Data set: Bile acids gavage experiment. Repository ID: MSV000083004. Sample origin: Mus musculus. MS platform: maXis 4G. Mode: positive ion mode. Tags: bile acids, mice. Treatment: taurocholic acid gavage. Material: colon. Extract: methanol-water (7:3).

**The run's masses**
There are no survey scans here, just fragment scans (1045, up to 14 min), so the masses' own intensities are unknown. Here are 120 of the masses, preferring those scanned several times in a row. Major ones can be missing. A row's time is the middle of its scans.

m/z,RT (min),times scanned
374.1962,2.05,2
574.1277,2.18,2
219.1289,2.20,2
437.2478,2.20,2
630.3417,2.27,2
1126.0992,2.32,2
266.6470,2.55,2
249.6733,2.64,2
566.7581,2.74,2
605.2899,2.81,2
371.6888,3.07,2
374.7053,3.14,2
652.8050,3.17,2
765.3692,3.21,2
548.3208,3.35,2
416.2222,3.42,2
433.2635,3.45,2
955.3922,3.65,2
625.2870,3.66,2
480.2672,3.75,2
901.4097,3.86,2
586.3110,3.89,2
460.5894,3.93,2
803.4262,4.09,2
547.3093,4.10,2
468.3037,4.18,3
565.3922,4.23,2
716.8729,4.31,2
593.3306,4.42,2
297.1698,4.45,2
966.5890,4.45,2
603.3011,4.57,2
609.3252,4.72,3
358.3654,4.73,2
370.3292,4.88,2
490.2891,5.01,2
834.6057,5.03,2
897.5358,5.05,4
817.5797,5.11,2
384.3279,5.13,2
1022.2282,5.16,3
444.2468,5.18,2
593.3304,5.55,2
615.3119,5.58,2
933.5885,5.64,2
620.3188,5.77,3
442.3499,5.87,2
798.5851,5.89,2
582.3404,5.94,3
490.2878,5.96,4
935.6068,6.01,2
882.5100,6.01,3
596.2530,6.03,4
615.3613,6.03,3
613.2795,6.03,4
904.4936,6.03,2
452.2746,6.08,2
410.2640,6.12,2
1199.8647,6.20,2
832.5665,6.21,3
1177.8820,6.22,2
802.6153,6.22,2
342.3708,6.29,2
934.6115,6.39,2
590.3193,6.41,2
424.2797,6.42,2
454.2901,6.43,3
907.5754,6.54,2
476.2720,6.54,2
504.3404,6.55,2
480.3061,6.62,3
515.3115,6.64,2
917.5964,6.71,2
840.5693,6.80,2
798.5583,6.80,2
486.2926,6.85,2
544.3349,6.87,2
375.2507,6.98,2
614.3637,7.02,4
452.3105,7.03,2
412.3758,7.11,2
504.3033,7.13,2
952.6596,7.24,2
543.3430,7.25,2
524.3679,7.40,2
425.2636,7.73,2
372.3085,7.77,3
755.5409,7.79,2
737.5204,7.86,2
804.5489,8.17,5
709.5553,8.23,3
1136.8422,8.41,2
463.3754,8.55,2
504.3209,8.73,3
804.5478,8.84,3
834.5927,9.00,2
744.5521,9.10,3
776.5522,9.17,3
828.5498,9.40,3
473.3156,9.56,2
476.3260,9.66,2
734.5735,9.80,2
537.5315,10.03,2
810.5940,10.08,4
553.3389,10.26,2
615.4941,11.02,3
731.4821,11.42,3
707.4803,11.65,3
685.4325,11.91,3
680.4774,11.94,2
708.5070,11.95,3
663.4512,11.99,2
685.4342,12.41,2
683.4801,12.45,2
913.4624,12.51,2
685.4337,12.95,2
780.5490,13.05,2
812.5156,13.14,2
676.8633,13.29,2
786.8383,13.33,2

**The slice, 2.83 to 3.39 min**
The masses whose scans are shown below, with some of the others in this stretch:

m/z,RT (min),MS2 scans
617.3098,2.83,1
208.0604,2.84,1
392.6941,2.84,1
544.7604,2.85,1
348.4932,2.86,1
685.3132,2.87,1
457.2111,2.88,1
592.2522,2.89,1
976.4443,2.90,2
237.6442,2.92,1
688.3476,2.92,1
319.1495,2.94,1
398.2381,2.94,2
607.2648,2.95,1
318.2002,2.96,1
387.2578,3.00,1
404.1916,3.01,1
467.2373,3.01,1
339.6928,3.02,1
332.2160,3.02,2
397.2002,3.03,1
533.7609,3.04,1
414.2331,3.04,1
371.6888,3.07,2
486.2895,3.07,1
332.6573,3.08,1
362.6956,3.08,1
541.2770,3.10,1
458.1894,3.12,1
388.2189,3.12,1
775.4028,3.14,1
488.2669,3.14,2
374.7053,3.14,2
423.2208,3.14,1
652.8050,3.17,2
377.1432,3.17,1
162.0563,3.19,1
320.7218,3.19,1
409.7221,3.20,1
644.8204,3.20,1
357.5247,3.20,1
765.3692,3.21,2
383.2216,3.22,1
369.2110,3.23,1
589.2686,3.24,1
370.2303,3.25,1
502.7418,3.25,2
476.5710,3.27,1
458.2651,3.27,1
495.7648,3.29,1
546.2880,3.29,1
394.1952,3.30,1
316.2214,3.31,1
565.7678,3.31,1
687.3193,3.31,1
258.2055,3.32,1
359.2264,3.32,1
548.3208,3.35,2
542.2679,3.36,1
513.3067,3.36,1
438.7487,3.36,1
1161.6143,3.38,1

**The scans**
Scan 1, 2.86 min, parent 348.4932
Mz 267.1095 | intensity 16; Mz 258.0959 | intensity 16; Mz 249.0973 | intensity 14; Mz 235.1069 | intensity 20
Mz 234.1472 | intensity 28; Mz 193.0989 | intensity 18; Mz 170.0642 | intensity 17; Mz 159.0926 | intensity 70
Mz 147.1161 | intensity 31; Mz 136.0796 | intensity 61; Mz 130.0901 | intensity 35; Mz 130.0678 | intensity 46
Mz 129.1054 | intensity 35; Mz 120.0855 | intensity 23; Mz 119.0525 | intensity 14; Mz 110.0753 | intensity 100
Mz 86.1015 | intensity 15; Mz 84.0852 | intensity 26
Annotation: Formula: undetermined. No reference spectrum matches.

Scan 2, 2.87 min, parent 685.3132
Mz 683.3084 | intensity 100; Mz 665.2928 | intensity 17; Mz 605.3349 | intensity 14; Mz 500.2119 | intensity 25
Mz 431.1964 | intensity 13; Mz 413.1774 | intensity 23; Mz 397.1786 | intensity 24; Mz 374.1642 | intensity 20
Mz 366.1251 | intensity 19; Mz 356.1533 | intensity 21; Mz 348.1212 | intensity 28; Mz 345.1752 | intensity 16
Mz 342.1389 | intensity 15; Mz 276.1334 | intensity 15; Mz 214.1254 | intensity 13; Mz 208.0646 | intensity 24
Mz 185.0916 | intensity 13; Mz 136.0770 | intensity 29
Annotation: Formula: undetermined. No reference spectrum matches.

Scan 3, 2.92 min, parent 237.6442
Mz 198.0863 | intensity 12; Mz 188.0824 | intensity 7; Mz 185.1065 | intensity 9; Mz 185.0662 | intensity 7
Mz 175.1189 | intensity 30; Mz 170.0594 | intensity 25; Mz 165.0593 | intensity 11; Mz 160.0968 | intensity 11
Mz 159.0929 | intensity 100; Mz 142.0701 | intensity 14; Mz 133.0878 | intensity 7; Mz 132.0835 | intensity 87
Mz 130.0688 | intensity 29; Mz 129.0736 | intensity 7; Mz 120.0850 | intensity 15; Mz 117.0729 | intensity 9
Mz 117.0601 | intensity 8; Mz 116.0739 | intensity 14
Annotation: Formula: undetermined. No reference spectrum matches.

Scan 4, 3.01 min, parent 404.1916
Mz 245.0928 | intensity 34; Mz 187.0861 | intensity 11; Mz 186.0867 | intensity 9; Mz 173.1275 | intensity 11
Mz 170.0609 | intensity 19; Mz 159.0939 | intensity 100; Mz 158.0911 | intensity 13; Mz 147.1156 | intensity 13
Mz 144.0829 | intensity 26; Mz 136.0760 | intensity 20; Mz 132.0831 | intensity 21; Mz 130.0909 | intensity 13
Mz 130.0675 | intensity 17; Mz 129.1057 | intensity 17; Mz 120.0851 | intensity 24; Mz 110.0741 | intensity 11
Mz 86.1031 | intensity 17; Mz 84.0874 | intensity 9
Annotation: Tentative composition C19H26N5O5+. A better scan would help confirm this. Some main peaks are unassigned, so the spectrum may be mixed.

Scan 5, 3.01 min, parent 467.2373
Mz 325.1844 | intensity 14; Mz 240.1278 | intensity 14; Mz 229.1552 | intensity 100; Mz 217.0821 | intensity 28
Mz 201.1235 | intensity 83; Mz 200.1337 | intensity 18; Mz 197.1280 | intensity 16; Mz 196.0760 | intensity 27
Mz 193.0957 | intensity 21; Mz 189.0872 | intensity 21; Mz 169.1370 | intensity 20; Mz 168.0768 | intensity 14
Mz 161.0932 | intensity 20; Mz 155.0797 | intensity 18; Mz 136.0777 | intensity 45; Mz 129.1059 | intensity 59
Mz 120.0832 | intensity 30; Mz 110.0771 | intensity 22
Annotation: Small ions: 161.0932 C6H13N2O3+. Formula: undetermined. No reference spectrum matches.

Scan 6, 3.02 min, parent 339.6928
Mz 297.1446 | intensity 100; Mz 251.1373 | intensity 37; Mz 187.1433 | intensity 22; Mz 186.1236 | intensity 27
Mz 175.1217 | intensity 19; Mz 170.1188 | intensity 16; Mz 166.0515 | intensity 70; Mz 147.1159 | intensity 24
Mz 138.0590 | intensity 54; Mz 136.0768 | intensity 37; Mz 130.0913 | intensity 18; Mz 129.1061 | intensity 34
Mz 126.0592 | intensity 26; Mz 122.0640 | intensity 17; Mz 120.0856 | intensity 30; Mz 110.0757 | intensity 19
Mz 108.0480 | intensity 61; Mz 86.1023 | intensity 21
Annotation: Small ions: 136.0768 C8H10NO+. Often a marker: 136.0768 (tyrosine immonium); isomers are possible. Formula: undetermined. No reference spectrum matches.

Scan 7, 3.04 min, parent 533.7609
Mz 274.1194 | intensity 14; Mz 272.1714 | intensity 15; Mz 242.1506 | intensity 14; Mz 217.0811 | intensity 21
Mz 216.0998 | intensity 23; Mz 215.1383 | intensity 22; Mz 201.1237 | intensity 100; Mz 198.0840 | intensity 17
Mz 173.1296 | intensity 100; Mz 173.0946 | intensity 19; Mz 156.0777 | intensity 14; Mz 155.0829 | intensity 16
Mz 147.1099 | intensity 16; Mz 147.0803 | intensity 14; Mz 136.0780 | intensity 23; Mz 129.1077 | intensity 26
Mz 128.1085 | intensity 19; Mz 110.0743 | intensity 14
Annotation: Small ions: 173.1296 C8H17N2O2+, 156.0777 C6H10N3O2+. Formula: undetermined. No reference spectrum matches.

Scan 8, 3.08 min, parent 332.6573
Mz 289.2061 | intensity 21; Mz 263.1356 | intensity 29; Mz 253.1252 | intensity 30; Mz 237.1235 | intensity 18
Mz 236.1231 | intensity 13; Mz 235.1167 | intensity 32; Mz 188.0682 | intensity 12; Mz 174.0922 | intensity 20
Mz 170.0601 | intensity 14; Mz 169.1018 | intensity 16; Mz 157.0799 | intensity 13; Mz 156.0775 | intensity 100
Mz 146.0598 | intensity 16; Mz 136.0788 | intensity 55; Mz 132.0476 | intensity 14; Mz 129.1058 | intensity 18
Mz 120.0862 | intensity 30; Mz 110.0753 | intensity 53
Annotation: Formula: undetermined. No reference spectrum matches.

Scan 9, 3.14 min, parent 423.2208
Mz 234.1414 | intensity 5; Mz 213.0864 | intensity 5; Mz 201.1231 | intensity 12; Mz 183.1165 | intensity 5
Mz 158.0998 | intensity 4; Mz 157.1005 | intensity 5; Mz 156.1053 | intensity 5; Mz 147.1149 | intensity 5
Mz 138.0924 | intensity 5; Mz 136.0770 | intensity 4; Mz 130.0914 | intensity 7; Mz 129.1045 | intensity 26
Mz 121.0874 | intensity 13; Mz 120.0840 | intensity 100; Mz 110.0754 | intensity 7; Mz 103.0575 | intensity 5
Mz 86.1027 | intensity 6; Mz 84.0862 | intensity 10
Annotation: Tentative composition C20H31N4O6+. A better scan would help confirm this. Some main peaks are unassigned, so the spectrum may be mixed.

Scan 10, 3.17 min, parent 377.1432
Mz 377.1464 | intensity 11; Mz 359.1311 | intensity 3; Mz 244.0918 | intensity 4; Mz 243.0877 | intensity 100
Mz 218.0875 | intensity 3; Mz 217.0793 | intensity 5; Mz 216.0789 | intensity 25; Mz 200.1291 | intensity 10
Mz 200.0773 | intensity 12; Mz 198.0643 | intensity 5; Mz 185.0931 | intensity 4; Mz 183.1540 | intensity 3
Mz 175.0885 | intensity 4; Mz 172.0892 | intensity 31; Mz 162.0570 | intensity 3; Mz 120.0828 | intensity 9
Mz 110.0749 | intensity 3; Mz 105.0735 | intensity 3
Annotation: Likely Riboflavin, Cc1cc2nc3c(=O)[nH]c(=O)nc-3n(CC(O)C(O)C(O)CO)c2cc1C (C17H20N4O6, [M+H]+). Class: Pteridines and derivatives.
Annotated peaks: 172.0892 = C12H12O+• | 175.0885 = C10H11N2O+ | 185.0931 = C8H13N2O3+ (C9H8N2O3 lost) | 243.0877 = C11H15O6+ (C6H6N4 lost) | 377.1464 = C17H21N4O6+ precursor
Ranked candidates for C17H20N4O6 [M+H]+: Riboflavin, Cc1cc2nc3c(=O)[nH]c(=O)nc-3n(CC(O)C(O)C(O)CO)c2cc1C 90% | none of these 10%

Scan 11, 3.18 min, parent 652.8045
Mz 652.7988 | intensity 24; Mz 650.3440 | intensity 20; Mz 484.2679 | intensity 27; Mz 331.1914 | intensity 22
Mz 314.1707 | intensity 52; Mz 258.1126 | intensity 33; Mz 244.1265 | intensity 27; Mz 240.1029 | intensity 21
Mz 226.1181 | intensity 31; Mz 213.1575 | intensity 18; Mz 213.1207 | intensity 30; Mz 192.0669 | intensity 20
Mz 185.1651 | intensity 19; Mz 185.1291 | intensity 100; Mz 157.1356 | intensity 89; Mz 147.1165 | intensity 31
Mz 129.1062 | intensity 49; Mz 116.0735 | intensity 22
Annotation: Formula: undetermined. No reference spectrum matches.

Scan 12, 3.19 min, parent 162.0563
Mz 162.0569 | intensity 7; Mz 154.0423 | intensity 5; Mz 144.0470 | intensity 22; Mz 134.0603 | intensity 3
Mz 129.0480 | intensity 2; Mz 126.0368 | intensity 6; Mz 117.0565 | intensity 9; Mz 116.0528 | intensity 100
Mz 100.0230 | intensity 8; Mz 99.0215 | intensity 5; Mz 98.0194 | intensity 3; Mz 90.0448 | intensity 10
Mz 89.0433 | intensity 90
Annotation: Losses from the precursor: H2O to 144.0470, CH2O2 to 116.0528. Formula: undetermined. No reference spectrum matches.

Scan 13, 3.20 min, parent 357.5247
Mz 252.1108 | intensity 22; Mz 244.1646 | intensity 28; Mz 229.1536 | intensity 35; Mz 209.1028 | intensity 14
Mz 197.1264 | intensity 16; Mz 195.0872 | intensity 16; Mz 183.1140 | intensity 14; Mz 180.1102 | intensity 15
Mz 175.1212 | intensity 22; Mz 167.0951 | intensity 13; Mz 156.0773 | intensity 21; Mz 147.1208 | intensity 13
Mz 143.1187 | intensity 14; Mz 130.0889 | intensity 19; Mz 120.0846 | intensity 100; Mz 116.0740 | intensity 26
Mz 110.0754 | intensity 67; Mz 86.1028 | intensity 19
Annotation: Small ions: 156.0773 C6H10N3O2+, 143.1187 C7H15N2O+. Formula: undetermined. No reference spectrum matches.

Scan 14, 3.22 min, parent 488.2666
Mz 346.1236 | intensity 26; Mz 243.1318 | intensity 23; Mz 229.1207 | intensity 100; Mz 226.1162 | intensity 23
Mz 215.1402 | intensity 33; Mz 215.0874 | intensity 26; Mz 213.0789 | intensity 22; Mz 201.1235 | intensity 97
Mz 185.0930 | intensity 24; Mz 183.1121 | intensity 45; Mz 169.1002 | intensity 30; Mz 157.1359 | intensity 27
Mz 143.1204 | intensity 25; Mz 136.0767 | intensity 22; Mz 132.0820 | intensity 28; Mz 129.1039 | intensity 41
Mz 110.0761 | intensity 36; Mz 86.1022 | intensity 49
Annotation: Small ions: 136.0767 C8H10NO+, 132.0820 C9H10N+. Often a marker: 136.0767 (tyrosine immonium); isomers are possible. Formula: undetermined. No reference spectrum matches.

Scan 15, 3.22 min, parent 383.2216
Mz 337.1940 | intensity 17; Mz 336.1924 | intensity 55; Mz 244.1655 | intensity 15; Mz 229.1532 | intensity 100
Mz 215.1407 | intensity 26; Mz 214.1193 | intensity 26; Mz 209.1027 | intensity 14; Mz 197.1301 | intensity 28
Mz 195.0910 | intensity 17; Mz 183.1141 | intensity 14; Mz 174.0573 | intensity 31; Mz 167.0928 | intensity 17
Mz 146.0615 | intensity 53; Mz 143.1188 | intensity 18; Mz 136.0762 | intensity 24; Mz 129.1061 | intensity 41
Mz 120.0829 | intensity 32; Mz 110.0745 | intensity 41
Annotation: Small ions: 167.0928 C6H15O5+, 143.1188 C7H15N2O+, 136.0762 C8H10NO+. Often a marker: 136.0762 (tyrosine immonium); isomers are possible. Formula: undetermined. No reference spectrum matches.

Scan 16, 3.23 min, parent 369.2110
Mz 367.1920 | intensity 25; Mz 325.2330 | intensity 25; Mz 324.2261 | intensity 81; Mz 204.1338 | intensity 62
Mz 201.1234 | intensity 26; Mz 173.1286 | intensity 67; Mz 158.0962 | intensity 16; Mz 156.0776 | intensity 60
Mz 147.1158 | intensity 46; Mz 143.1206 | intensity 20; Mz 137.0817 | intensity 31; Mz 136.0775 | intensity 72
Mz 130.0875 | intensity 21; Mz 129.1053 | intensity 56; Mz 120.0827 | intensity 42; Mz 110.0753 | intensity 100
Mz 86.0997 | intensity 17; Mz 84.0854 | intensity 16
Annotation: Small ions: 156.0776 C6H10N3O2+, 130.0875 C6H12NO2+. Formula: undetermined. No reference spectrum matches.

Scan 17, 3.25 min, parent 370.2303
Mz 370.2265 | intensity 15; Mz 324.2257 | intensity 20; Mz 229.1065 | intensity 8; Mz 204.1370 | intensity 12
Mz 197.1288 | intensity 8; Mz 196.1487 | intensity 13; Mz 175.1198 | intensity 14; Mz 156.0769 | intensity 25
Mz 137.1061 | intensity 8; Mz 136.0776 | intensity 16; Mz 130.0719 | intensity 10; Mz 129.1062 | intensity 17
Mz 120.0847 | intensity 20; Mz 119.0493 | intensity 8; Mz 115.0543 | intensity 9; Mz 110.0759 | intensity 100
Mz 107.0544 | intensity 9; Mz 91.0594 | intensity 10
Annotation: Tentative composition C18H32N3O5+. A better scan would help confirm this. Some main peaks are unassigned, so the spectrum may be mixed.

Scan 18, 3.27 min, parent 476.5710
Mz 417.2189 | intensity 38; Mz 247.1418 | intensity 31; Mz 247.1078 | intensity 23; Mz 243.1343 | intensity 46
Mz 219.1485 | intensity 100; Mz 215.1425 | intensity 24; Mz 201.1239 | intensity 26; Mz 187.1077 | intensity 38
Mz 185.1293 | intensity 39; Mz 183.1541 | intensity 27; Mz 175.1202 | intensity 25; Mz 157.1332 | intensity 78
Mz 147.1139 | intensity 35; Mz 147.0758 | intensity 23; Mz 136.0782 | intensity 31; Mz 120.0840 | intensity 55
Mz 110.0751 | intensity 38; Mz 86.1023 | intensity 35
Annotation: Small ions: 147.1139 C6H15N2O2+. Formula: undetermined. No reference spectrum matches.

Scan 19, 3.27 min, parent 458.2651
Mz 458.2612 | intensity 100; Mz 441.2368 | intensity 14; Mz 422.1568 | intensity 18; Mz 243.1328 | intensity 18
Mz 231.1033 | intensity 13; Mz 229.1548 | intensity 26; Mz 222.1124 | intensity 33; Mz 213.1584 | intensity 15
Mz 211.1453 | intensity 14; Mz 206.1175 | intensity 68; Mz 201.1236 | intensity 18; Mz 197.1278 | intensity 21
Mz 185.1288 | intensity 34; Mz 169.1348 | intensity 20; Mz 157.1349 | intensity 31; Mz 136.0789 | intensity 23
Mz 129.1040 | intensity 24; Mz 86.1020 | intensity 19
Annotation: Small ions: 169.1348 C9H17N2O+. Formula: undetermined. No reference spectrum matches.

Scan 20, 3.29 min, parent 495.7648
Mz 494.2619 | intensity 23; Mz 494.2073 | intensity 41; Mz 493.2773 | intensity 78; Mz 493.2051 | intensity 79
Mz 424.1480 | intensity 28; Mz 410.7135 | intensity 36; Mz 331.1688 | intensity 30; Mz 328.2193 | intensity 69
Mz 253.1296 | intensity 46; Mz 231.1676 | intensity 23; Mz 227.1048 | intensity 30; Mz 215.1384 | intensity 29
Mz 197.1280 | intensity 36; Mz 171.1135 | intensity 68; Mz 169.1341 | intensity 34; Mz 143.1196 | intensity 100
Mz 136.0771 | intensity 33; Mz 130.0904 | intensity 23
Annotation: Small ions: 171.1135 C8H15N2O2+, 169.1341 C9H17N2O+. Formula: undetermined. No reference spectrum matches.

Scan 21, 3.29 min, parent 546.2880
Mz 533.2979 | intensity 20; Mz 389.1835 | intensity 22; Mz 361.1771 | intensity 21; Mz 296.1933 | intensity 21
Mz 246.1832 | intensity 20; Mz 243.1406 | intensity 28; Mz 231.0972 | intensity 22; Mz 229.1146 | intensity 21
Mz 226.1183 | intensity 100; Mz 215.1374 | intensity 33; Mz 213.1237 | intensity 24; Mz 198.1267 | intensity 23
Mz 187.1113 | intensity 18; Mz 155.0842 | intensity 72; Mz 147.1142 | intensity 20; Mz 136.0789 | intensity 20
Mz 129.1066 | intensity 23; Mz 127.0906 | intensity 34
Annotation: Formula: undetermined. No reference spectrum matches.

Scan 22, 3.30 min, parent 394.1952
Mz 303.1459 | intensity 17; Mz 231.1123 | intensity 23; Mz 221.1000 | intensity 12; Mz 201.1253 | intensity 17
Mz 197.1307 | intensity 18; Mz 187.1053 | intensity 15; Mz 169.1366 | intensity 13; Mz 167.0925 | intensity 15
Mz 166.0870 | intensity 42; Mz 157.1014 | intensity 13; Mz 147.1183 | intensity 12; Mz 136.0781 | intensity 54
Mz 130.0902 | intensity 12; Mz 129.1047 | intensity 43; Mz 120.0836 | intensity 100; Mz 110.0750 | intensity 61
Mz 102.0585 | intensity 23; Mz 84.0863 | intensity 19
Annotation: Composition C19H28N3O6+; not identified further. Some main peaks are unassigned, so the spectrum may be mixed.

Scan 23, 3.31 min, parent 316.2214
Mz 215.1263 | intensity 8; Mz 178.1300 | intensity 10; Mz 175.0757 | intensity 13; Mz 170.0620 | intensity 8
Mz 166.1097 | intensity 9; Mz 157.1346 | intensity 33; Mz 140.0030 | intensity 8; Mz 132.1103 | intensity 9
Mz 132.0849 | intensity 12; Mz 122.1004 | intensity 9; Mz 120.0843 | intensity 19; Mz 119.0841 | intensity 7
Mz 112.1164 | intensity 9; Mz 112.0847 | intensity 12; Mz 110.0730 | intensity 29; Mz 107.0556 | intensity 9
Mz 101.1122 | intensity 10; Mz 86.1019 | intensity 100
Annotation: Tentative composition C15H30N3O4+. A better scan would help confirm this. Some main peaks are unassigned, so the spectrum may be mixed.

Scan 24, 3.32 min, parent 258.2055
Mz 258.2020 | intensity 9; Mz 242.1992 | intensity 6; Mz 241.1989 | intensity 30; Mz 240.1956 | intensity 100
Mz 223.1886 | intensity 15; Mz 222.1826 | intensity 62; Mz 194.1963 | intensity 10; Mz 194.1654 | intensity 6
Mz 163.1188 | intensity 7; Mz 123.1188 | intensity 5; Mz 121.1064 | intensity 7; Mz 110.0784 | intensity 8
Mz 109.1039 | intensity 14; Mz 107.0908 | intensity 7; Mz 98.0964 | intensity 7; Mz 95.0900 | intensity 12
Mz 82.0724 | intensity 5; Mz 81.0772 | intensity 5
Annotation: Composition C14H28NO3+; not identified further. A better scan would help confirm this.

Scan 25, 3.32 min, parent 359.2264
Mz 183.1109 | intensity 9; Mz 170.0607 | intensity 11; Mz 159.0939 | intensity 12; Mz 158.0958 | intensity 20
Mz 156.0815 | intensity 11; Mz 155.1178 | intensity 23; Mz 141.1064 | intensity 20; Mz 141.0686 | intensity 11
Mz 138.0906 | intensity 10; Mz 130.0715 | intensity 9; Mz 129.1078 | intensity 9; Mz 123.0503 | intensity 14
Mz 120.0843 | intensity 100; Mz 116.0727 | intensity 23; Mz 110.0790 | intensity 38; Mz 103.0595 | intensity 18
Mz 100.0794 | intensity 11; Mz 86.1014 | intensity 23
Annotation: Composition C16H31N4O5+; not identified further. A better scan would help confirm this. Some main peaks are unassigned, so the spectrum may be mixed.

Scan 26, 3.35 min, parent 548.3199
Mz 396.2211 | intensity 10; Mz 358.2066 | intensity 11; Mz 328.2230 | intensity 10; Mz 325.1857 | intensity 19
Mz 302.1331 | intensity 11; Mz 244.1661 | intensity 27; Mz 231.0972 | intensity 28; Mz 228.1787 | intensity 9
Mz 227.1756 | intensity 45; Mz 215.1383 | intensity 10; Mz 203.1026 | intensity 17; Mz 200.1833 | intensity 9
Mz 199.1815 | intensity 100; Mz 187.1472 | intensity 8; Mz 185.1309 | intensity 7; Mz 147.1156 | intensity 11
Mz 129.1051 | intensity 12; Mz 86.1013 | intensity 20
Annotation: Tentative composition C27H50NO8S+. This spectrum alone may not be enough to confirm it. Some main peaks are unassigned, so the spectrum may be mixed.

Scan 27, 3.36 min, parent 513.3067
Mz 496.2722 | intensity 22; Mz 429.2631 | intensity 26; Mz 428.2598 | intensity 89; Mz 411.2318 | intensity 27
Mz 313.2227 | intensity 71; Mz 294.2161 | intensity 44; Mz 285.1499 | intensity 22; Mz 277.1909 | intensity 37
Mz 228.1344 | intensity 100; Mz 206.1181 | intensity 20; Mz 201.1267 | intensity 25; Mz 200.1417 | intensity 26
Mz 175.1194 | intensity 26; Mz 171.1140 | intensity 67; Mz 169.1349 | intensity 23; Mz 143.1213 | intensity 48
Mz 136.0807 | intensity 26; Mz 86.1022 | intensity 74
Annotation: Small ions: 171.1140 C8H15N2O2+, 169.1349 C9H17N2O+. Formula: undetermined. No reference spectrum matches.

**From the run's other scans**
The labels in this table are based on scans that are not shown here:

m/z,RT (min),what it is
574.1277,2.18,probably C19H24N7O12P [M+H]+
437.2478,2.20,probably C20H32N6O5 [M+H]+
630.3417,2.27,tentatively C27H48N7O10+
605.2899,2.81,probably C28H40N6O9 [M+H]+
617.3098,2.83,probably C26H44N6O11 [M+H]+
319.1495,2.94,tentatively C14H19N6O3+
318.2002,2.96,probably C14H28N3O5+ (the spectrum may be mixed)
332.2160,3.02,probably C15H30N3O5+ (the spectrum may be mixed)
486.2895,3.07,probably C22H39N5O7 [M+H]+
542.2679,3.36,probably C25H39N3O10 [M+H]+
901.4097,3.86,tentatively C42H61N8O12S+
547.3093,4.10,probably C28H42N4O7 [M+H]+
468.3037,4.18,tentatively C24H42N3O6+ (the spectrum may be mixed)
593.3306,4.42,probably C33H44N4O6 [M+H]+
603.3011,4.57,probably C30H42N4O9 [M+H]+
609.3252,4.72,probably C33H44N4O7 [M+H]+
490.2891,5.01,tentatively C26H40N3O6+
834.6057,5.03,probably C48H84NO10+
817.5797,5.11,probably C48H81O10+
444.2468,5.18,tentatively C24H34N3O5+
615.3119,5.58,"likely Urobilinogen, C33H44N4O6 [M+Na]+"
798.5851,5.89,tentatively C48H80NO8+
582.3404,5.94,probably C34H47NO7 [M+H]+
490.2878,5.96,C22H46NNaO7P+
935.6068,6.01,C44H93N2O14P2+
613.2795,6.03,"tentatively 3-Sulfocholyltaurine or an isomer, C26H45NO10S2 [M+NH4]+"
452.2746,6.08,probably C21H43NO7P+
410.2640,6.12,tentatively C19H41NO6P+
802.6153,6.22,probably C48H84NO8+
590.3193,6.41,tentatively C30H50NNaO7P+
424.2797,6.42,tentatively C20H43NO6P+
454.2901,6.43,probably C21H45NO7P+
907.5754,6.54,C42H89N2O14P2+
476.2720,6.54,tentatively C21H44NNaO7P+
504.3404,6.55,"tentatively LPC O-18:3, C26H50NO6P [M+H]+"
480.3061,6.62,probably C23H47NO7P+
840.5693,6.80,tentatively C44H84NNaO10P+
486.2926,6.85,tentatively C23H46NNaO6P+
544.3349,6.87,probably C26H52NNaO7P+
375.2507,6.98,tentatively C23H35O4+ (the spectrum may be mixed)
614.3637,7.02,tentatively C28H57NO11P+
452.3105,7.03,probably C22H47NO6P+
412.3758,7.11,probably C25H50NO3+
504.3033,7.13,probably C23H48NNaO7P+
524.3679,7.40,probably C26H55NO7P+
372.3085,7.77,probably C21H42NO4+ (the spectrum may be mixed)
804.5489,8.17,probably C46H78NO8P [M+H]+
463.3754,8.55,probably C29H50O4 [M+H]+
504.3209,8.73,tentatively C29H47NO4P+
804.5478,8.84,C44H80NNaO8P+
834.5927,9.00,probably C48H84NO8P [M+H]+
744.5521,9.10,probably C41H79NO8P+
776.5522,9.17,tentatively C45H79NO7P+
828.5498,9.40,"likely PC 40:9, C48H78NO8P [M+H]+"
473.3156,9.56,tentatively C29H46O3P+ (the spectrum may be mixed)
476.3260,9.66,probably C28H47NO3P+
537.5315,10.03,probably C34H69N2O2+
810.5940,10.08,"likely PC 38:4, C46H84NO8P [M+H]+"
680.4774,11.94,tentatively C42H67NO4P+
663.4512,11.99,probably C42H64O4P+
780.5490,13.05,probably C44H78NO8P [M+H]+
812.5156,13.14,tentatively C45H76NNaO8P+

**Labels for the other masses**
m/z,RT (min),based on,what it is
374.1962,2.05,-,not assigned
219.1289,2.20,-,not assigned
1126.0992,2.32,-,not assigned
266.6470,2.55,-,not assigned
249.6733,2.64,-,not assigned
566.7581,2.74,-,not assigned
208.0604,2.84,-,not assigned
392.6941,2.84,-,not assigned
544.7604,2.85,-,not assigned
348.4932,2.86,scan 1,not assigned
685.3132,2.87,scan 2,not assigned
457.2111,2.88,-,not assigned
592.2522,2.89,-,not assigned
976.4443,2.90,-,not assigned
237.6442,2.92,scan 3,not assigned
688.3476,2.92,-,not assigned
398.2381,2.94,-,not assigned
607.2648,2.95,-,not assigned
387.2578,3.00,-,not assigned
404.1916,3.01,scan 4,tentatively C19H26N5O5+ (the spectrum may be mixed)
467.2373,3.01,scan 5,not assigned
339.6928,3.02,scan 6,not assigned
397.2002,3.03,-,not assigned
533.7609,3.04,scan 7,not assigned
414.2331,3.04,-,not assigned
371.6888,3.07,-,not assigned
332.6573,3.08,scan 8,not assigned
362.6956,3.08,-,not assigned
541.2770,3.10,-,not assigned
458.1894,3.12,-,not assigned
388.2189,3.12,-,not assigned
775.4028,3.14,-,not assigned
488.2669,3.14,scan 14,not assigned
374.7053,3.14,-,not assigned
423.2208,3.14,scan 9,tentatively C20H31N4O6+ (the spectrum may be mixed)
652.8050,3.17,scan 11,not assigned
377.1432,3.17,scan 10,"likely Riboflavin, C17H20N4O6 [M+H]+"
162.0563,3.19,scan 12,not assigned
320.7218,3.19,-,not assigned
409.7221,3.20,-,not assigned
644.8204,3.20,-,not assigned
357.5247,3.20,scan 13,not assigned
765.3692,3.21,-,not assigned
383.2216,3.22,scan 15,not assigned
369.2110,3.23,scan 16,not assigned
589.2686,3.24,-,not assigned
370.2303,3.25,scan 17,tentatively C18H32N3O5+ (the spectrum may be mixed)
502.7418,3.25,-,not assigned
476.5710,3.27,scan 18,not assigned
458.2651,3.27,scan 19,not assigned
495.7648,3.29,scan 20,not assigned
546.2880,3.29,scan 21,not assigned
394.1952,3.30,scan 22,probably C19H28N3O6+ (the spectrum may be mixed)
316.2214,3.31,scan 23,tentatively C15H30N3O4+ (the spectrum may be mixed)
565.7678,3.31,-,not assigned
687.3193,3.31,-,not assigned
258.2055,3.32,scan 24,probably C14H28NO3+
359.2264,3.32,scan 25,probably C16H31N4O5+ (the spectrum may be mixed)
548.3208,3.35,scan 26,tentatively C27H50NO8S+ (the spectrum may be mixed)
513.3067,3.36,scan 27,not assigned
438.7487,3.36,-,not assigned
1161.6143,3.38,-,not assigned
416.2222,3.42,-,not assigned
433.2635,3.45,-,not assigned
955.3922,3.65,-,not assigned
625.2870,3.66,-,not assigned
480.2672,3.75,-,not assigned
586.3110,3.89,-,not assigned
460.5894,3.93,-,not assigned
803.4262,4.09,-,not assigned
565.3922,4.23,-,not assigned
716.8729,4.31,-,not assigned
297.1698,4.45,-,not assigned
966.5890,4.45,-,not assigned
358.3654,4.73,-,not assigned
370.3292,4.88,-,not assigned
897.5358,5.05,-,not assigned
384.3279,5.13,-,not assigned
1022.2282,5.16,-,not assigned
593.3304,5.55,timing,probably [M+H]+ of the molecule that gives 615.3119 (likely Urobilinogen)
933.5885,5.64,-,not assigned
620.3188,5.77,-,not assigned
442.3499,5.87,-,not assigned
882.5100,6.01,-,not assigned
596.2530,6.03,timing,probably [M+H]+ of the molecule that gives 613.2795 (tentatively 3-Sulfocholyltaurine or an isomer)
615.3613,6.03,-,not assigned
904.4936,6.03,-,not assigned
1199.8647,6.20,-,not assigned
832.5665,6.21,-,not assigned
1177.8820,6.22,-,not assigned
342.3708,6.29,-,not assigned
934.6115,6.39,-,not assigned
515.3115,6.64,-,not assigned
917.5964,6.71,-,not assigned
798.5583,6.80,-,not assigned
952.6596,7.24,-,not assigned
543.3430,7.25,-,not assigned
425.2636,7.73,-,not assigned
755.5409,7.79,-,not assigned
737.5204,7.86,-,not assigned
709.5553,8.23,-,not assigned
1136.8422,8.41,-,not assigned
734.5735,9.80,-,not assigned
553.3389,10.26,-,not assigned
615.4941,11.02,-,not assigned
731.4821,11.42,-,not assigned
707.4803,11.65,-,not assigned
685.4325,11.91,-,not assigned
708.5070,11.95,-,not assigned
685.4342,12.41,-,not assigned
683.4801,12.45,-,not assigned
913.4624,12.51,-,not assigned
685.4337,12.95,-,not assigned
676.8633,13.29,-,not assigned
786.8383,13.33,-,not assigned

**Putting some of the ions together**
- At 5.58 min, 2 masses probably come from one molecule, likely Urobilinogen (C33H44N4O6): 615.3119 [M+Na]+ and 593.3304 [M+H]+.
- At 6.03 min, 2 masses probably come from one molecule, tentatively 3-Sulfocholyltaurine or an isomer (C26H45NO10S2): 613.2795 [M+NH4]+ and 596.2530 [M+H]+.